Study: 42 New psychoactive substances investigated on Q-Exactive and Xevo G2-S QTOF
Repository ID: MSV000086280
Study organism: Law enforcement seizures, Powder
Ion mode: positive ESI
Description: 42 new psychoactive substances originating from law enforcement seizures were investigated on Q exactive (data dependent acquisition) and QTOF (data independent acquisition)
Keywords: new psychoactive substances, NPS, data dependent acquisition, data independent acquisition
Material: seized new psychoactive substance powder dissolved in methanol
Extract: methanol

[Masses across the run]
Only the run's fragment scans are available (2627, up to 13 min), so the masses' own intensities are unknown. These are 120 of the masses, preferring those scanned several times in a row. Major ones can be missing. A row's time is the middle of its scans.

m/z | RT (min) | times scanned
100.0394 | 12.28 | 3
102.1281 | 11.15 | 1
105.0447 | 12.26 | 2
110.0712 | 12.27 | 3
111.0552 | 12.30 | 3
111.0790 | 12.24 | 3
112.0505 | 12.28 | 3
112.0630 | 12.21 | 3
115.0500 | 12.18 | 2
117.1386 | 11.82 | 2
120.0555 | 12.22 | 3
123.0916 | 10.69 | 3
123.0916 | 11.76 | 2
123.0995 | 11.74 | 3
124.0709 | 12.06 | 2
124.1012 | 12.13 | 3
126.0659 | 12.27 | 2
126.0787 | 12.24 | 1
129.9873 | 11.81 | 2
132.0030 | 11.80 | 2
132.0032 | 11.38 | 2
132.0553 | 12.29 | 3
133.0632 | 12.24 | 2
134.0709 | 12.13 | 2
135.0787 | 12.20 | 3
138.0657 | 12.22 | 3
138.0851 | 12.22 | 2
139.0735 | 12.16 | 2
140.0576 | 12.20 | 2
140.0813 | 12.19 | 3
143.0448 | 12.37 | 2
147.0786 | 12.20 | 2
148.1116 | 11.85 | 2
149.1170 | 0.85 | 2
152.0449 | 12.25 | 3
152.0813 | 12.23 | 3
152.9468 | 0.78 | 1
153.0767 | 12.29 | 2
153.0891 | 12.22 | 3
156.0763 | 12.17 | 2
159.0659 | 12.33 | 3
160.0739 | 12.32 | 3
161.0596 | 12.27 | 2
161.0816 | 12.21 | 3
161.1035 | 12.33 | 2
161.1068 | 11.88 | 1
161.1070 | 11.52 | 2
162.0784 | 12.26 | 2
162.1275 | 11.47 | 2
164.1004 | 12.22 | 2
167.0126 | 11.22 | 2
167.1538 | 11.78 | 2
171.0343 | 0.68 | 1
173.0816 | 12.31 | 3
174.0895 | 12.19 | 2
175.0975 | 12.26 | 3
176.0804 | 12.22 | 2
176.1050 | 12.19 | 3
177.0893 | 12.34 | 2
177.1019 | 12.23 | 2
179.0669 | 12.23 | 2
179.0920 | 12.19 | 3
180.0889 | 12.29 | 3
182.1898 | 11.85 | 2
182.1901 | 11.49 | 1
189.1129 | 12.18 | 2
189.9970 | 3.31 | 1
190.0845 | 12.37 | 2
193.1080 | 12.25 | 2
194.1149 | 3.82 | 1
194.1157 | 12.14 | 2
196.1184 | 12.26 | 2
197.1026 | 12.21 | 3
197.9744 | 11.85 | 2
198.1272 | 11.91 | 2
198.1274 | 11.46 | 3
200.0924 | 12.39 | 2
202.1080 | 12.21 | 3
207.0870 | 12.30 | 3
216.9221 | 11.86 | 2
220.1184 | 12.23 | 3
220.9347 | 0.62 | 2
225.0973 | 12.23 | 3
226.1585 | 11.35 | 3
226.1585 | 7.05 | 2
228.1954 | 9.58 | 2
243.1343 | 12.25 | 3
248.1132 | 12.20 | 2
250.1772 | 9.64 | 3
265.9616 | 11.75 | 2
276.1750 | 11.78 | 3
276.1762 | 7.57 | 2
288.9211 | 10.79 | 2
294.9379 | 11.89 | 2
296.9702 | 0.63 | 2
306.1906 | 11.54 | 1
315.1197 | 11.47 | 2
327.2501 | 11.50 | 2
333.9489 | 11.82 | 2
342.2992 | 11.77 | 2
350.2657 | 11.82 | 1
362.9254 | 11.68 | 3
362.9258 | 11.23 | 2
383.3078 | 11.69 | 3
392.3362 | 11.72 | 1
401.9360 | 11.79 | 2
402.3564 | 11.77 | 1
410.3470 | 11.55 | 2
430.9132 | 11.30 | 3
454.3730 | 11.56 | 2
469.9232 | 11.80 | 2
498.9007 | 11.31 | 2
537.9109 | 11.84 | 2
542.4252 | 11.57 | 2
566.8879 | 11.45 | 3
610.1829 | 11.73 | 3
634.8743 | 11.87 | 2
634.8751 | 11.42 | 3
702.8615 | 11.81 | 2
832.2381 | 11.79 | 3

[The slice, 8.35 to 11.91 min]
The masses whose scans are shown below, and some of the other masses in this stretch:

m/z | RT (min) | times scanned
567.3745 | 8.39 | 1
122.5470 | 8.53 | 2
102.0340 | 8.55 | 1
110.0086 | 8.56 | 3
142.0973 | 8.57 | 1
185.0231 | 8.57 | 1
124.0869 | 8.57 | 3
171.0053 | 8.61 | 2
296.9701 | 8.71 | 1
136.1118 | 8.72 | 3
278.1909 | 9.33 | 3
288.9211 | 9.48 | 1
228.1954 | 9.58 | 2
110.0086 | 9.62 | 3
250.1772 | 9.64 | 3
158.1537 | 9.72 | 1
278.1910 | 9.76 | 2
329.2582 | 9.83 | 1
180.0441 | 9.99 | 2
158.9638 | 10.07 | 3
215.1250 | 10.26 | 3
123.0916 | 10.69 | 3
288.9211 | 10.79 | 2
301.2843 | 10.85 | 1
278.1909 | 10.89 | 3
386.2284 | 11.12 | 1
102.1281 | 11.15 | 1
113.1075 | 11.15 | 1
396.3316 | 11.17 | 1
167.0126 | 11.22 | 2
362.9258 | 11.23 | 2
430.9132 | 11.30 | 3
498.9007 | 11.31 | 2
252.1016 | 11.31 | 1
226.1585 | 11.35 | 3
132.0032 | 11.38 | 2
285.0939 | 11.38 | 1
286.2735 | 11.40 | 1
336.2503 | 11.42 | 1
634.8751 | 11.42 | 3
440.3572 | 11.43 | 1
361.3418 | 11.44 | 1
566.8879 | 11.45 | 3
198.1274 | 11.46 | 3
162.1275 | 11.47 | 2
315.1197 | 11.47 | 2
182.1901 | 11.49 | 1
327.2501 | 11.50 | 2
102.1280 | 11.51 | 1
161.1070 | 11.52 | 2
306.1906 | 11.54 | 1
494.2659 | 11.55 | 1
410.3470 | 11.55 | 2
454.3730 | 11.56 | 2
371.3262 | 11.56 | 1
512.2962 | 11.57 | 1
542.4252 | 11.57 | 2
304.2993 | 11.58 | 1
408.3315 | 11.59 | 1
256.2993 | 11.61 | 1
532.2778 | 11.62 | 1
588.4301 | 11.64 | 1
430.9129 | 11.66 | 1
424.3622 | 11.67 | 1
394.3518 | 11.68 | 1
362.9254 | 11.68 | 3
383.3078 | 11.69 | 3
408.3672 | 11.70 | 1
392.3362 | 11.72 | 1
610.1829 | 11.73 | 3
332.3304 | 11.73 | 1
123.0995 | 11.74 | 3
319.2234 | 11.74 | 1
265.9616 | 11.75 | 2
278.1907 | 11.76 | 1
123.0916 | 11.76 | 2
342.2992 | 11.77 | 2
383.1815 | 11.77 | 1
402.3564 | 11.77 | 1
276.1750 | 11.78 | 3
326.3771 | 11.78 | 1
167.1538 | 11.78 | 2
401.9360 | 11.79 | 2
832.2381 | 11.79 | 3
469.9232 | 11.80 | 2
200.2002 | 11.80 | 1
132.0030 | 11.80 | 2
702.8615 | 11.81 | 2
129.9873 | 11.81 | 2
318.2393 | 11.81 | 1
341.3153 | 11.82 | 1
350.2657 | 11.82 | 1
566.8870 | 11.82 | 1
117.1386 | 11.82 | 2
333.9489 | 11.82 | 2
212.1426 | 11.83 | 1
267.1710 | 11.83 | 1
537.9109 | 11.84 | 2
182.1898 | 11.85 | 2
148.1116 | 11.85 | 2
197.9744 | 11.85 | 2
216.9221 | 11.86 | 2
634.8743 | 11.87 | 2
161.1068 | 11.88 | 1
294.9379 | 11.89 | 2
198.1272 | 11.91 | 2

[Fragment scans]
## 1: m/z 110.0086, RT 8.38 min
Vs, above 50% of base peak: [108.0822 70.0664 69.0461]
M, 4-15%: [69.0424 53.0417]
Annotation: Unassigned.

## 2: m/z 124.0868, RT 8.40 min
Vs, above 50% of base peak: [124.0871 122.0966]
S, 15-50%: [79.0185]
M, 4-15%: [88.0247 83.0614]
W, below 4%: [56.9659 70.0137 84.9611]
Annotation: Tentative composition C6H10N3+.

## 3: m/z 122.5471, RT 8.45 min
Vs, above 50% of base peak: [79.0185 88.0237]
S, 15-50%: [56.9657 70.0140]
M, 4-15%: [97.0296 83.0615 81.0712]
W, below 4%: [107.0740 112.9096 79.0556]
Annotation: Unassigned.

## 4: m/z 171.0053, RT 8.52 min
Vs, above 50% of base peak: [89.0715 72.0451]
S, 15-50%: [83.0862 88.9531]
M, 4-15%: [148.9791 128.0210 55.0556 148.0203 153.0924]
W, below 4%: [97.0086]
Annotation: No annotation.

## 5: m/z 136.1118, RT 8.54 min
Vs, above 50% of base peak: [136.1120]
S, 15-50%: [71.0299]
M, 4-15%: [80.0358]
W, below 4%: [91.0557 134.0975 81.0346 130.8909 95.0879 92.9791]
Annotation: Ion formula C9H14N+; adduct and structure open.

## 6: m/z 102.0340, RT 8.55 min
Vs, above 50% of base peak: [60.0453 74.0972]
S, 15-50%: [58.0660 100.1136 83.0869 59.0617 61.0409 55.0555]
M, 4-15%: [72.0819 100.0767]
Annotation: Not annotated.

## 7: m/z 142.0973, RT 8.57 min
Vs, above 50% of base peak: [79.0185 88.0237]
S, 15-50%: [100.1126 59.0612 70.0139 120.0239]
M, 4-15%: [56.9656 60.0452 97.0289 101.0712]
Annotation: Fragments: 101.0712 C4H9N2O+, 60.0452 C2H6NO+, 59.0612 C2H7N2+. Likely formula C6H11N3O ([M+H]+, ion C6H12N3O+). Some main peaks are unassigned, so the spectrum may be mixed.

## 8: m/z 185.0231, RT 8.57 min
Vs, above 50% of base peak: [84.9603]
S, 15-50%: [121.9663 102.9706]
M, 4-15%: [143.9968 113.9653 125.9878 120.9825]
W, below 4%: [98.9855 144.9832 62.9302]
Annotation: Likely calcium adduct ion: CaC6H8N3Na+.

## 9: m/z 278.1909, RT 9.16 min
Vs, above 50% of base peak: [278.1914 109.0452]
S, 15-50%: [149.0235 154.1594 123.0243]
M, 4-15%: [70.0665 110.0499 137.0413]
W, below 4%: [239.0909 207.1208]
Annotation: Fragment formulas: 154.1594 C10H20N+, 109.0452 C7H6F+. [M+H]+ of C17H24FNO, probably 1-(4-fluorophenyl)-2-pyrrolidin-1-ylheptan-1-one, CCCCCC(C(=O)c1ccc(F)cc1)N1CCCC1.
Chance of each structure for C17H24FNO [M+H]+: 1-(4-fluorophenyl)-2-pyrrolidin-1-ylheptan-1-one, CCCCCC(C(=O)c1ccc(F)cc1)N1CCCC1, p=0.71; none of these, p=0.29

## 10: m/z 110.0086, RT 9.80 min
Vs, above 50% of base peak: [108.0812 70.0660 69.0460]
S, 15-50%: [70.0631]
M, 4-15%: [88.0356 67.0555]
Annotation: Not annotated.

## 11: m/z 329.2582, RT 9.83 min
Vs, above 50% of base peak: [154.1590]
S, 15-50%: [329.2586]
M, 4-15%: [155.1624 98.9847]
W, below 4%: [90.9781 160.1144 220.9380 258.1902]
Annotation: Small ions: 154.1590 C10H20N+. Formula candidates: C21H33N2O+ 0.43.

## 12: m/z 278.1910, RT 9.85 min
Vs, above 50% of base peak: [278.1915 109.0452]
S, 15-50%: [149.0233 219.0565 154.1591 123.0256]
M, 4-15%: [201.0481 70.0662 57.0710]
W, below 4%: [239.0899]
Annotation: Fragment formulas: 154.1591 C10H20N+, 123.0256 C7H4FO+, 109.0452 C7H6F+, 70.0662 C4H8N+, 57.0710 C4H9+. Tentatively 1-(4-fluorophenyl)-2-pyrrolidin-1-ylheptan-1-one, CCCCCC(C(=O)c1ccc(F)cc1)N1CCCC1 or a related isomer (C17H24FNO, [M+H]+). Class: Organooxygen compounds.
Chance of each structure for C17H24FNO [M+H]+: 1-(4-fluorophenyl)-2-pyrrolidin-1-ylheptan-1-one, CCCCCC(C(=O)c1ccc(F)cc1)N1CCCC1, p=0.42; none of these, p=0.58

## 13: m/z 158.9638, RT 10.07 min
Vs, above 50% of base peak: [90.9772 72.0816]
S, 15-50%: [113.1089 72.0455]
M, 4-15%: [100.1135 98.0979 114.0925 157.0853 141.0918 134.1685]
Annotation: Not annotated.

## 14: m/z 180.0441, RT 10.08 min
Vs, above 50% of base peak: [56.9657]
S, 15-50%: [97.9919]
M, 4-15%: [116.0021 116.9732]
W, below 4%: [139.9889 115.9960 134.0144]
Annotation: Likely calcium adduct ion: CaC6H10N3O+.

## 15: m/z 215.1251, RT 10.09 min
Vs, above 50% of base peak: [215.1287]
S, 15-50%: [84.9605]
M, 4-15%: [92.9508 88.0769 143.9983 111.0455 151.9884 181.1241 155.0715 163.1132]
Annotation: No confident match or formula.

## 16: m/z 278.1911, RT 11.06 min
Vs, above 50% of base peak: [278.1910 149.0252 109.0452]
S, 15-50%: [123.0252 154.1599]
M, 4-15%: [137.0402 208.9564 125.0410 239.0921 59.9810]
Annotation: Fragment formulas: 154.1599 C10H20N+, 125.0410 C7H6FO+, 123.0252 C7H4FO+, 109.0452 C7H6F+. Ion formula C17H25FNO+; adduct and structure open.

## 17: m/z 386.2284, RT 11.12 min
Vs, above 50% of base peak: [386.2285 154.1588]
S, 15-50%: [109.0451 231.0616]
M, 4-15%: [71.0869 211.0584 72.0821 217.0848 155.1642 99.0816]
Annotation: Small ions: 154.1588 C10H20N+, 72.0821 C4H10N+, 71.0869 C5H11+.

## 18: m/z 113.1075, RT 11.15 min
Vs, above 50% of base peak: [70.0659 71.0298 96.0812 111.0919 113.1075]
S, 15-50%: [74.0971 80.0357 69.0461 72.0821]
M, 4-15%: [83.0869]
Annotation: Peaks explained: 96.0812 C6H10N+, 74.0971 C4H12N+, 70.0659 C4H8N+, 69.0461 C3H5N2+. Likely formula C6H12N2 ([M+H]+, ion C6H13N2+).

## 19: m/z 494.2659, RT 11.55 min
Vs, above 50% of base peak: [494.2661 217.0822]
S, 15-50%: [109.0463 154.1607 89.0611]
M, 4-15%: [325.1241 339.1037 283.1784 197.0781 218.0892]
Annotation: Small ions: 154.1607 C10H20N+, 89.0611 C4H9O2+. Possible markers: 89.0611 (polyethylene glycol unit).

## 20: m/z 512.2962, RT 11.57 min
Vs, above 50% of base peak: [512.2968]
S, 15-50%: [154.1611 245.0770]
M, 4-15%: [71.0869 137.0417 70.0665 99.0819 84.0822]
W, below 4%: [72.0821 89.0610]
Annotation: Small ions: 154.1611 C10H20N+, 99.0819 C6H11O+, 84.0822 C5H10N+, 71.0869 C5H11+, 70.0665 C4H8N+. Possible markers: 84.0822 (lysine or pipecolate immonium), 70.0665 (proline immonium).

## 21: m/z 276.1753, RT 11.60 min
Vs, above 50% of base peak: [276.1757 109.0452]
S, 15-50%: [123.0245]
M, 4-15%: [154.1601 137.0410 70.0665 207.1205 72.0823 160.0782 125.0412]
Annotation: Small ions: 154.1601 C10H20N+, 72.0823 C4H10N+, 70.0665 C4H8N+.

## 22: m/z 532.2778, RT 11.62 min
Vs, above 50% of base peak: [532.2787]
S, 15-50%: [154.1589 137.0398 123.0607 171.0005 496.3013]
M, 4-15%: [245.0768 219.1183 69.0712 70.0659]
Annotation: Mass differences fit HCl to 496.3013. Small ions: 154.1589 C10H20N+, 70.0659 C4H8N+, 69.0712 C5H9+. Possible markers: 70.0659 (proline immonium).

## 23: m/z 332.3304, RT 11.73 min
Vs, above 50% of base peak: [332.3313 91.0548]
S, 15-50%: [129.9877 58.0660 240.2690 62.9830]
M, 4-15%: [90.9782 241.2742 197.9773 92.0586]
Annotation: Fragments: 240.2690 C16H34N+, 91.0548 C7H7+, 58.0660 C3H8N+. Likely Benzyl-dimethyl-tetradecylammonium, CCCCCCCCCCCCCC[N+](C)(C)Cc1ccccc1 or a close isomer (C23H42N, [M]+).

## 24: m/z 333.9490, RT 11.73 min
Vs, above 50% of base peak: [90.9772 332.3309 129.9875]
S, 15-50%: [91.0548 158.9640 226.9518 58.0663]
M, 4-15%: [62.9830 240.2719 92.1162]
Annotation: Reads as inorganic or metal-containing ion.

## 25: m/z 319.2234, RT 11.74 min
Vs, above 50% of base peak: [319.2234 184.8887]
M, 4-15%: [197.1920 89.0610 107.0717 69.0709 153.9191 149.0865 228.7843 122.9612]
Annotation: Ion formula C18H32NaO3+; adduct and structure open. Another ion of the same compound would help confirm this.

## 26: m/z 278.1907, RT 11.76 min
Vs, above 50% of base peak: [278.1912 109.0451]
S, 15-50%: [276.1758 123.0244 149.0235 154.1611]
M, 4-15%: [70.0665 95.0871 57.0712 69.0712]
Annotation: Tentatively 1-(4-fluorophenyl)-2-pyrrolidin-1-ylheptan-1-one, CCCCCC(C(=O)c1ccc(F)cc1)N1CCCC1 or a related isomer (C17H24FNO, [M+H]+). Class: Organooxygen compounds.
Chance of each structure for C17H24FNO [M+H]+: 1-(4-fluorophenyl)-2-pyrrolidin-1-ylheptan-1-one, CCCCCC(C(=O)c1ccc(F)cc1)N1CCCC1, p=0.39; none of these, p=0.61

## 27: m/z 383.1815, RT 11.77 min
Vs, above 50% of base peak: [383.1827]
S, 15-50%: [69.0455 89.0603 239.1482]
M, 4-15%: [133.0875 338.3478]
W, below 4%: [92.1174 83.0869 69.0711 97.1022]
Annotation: Small ions: 97.1022 C7H13+, 89.0603 C4H9O2+, 83.0869 C6H11+, 69.0711 C5H9+, 69.0455 C3H5N2+. Possible markers: 89.0603 (polyethylene glycol unit). Formula candidates: C18H27N2O7+ 0.14.

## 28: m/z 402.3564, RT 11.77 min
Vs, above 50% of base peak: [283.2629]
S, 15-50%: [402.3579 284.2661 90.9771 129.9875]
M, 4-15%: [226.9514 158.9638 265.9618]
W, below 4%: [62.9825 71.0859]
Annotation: Tentative composition C23H48NO4+.
Chance of each structure: 2-hexadecanoyloxyethyl-bis(2-hydroxyethyl)-methylazanium, CCCCCCCCCCCCCCCC(=O)OCC[N+](C)(CCO)CCO as [M]+, p=0.37; 2-(2-prop-2-enoxyethoxy)ethyl hexadecanoate, C=CCOCCOCCOC(=O)CCCCCCCCCCCCCCC as [M+NH4]+, p=0.04; none of these, p=0.59

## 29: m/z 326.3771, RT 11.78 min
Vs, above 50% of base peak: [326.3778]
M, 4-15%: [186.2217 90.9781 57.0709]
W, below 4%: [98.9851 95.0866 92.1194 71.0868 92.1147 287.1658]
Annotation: Assigned product ions: 186.2217 C12H28N+, 71.0868 C5H11+, 57.0709 C4H9+. Tentatively Didecyl-dimethylammonium, CCCCCCCCCC[N+](C)(C)CCCCCCCCCC or a related isomer (C22H48N, [M]+).

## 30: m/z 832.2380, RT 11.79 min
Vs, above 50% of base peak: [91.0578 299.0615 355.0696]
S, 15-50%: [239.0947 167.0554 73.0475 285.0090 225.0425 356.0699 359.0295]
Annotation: Reads as siloxane background ion.

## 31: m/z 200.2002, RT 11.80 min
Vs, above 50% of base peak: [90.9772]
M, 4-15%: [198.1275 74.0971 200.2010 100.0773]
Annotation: Tentative composition C12H26NO+. Another ion of the same compound would help confirm this. Some main peaks are unassigned, so the spectrum may be mixed.

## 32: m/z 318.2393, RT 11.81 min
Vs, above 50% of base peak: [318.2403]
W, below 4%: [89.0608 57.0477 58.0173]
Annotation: Ion formula C18H33NNaO2+; adduct and structure open. Another ion of the same compound would help confirm this.

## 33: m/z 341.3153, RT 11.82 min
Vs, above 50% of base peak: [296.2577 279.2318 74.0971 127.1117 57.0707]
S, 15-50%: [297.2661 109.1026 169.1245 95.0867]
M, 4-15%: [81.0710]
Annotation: Mass differences fit C2H7N to 296.2577. Peaks explained: 296.2577 C18H34NO2+, 169.1245 C10H17O2+, 127.1117 C8H15O+, 109.1026 C8H13+, 74.0971 C4H12N+, 57.0707 C4H9+. Tentative composition C20H41N2O2+.

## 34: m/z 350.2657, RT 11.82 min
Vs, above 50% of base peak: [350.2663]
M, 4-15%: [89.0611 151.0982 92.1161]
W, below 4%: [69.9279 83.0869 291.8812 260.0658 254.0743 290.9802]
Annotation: Small ions: 89.0611 C4H9O2+, 83.0869 C6H11+. Possible markers: 89.0611 (polyethylene glycol unit).

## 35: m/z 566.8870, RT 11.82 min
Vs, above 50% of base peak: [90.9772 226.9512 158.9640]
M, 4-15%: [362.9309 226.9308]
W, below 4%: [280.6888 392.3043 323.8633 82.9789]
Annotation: Reads as salt cluster ion.

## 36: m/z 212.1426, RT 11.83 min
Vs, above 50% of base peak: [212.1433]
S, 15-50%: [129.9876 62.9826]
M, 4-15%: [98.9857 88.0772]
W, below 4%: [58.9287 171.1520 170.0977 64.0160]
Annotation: Small ions: 170.0977 C12H12N+, 88.0772 C4H10NO+.

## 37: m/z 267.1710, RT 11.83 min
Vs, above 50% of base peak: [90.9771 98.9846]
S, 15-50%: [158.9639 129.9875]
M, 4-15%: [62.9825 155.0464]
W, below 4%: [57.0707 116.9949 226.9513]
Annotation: Assigned ions: 155.0464 C4H12O4P+, 98.9846 H4O4P+. Ion formula C12H28O4P+; adduct and structure open. Some main peaks are unassigned, so the spectrum may be mixed.

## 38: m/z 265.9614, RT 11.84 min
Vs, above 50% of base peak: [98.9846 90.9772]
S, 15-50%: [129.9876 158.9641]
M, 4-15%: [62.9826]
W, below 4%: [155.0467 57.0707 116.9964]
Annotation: Reads as inorganic or metal-containing ion.

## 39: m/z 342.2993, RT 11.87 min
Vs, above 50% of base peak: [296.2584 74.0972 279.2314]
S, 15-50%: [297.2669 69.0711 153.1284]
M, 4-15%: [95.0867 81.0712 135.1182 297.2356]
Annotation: Fragment formulas: 296.2584 C18H34NO2+, 279.2314 C18H31O2+, 74.0972 C4H12N+. Ion formula C20H40NO3+; adduct and structure open.

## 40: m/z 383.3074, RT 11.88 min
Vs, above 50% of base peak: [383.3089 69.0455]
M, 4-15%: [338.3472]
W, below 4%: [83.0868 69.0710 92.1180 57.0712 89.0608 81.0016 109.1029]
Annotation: Small ions: 83.0868 C6H11+, 69.0710 C5H9+, 69.0455 C3H5N2+, 57.0712 C4H9+. Formula candidates: C25H39N2O+ 0.11.

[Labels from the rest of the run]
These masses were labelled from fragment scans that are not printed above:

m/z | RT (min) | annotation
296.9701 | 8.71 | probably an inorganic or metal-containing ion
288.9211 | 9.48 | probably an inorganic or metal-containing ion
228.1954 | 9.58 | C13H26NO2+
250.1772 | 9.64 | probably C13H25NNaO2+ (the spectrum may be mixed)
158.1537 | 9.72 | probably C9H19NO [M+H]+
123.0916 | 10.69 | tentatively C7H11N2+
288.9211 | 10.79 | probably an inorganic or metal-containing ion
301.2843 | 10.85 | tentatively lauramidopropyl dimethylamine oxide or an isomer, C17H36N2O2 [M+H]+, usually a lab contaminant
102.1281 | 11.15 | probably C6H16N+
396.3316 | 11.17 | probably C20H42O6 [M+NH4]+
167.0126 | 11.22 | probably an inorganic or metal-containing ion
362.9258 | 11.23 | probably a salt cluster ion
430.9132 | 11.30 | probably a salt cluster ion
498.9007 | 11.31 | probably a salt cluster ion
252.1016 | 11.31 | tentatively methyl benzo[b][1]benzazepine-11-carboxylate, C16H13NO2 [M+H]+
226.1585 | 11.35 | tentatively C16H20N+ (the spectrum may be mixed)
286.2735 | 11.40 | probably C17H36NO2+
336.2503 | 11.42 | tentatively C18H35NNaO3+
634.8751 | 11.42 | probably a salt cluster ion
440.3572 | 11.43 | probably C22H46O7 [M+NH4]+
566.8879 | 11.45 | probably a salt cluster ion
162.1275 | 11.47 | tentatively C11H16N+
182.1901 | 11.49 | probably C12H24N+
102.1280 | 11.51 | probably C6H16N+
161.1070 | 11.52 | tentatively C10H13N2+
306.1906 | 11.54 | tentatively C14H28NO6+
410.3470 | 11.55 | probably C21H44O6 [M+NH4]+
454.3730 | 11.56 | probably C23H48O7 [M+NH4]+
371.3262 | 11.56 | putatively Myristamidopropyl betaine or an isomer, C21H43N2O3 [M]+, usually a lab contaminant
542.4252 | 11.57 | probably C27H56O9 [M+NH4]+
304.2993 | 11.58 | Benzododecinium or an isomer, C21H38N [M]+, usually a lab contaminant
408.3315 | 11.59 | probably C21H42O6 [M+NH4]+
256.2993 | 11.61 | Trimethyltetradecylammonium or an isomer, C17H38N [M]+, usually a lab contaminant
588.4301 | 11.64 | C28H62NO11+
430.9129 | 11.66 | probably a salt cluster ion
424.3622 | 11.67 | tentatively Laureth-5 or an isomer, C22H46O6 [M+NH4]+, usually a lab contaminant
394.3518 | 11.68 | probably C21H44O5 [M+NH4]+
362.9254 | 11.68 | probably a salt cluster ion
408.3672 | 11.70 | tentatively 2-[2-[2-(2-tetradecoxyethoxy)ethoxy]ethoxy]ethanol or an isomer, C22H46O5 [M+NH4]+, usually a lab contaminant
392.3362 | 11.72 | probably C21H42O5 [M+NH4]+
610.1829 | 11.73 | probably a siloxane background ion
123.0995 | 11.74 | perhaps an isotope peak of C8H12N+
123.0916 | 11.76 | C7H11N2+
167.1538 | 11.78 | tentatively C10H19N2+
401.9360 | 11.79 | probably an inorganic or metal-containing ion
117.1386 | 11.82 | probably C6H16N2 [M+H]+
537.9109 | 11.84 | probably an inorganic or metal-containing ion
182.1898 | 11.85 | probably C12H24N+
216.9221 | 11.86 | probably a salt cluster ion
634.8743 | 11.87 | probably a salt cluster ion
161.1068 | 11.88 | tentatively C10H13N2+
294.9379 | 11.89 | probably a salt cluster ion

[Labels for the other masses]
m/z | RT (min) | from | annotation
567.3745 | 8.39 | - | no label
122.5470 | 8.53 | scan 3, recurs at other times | no label (perhaps background, or a peak's tail)
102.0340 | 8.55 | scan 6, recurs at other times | no label (perhaps background, or a peak's tail)
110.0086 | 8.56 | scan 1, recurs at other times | no label (perhaps background, or a peak's tail)
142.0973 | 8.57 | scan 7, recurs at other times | probably C6H11N3O [M+H]+ (the spectrum may be mixed) (perhaps background, or a peak's tail)
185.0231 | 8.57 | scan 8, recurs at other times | probably a calcium adduct ion (perhaps background, or a peak's tail)
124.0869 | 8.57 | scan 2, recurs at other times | tentatively C6H10N3+ (perhaps background, or a peak's tail)
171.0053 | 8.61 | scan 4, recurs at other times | no label (perhaps background, or a peak's tail)
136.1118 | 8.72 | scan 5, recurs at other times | probably C9H14N+ (perhaps background, or a peak's tail)
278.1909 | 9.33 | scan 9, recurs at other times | likely 1-(4-fluorophenyl)-2-pyrrolidin-1-ylheptan-1-one, C17H24FNO [M+H]+ (perhaps background, or a peak's tail)
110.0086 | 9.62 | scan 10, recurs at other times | no label (perhaps background, or a peak's tail)
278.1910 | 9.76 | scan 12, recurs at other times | tentatively 1-(4-fluorophenyl)-2-pyrrolidin-1-ylheptan-1-one or an isomer, C17H24FNO [M+H]+ (perhaps background, or a peak's tail)
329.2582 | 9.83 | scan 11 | no label
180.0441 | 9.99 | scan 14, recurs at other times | probably a calcium adduct ion (perhaps background, or a peak's tail)
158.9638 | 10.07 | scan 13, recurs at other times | no label (perhaps background, or a peak's tail)
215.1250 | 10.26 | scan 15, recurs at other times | no label (perhaps background, or a peak's tail)
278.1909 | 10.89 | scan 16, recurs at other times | C17H25FNO+ (perhaps background, or a peak's tail)
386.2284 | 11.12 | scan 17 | no label
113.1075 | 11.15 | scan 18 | probably C6H12N2 [M+H]+
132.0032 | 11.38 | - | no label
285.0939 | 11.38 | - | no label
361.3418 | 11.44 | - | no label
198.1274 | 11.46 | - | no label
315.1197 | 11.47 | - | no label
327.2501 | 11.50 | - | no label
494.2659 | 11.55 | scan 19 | no label
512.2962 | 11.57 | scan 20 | no label
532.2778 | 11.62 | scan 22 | no label
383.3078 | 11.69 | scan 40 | no label
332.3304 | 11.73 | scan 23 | likely Benzyl-dimethyl-tetradecylammonium or an isomer, C23H42N [M]+, usually a lab contaminant
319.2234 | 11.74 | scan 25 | probably C18H32NaO3+
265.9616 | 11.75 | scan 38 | probably an inorganic or metal-containing ion
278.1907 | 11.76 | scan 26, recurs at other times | tentatively 1-(4-fluorophenyl)-2-pyrrolidin-1-ylheptan-1-one or an isomer, C17H24FNO [M+H]+ (perhaps background, or a peak's tail)
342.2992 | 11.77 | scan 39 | C20H40NO3+
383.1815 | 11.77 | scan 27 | no label
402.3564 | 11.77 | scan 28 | tentatively C23H48NO4+
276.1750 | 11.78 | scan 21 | no label
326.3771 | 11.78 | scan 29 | tentatively Didecyl-dimethylammonium or an isomer, C22H48N [M]+, usually a lab contaminant
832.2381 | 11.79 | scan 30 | probably a siloxane background ion
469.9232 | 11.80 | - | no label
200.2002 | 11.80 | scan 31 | tentatively C12H26NO+ (the spectrum may be mixed)
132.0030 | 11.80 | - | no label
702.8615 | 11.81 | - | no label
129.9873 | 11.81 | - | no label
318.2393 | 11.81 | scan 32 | probably C18H33NNaO2+
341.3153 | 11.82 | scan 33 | tentatively C20H41N2O2+
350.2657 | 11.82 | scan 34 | no label
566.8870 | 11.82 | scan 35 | probably a salt cluster ion
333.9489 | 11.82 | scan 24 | probably an inorganic or metal-containing ion
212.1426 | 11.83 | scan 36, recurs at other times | no label (perhaps background, or a peak's tail)
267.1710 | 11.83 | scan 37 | probably C12H28O4P+ (the spectrum may be mixed)
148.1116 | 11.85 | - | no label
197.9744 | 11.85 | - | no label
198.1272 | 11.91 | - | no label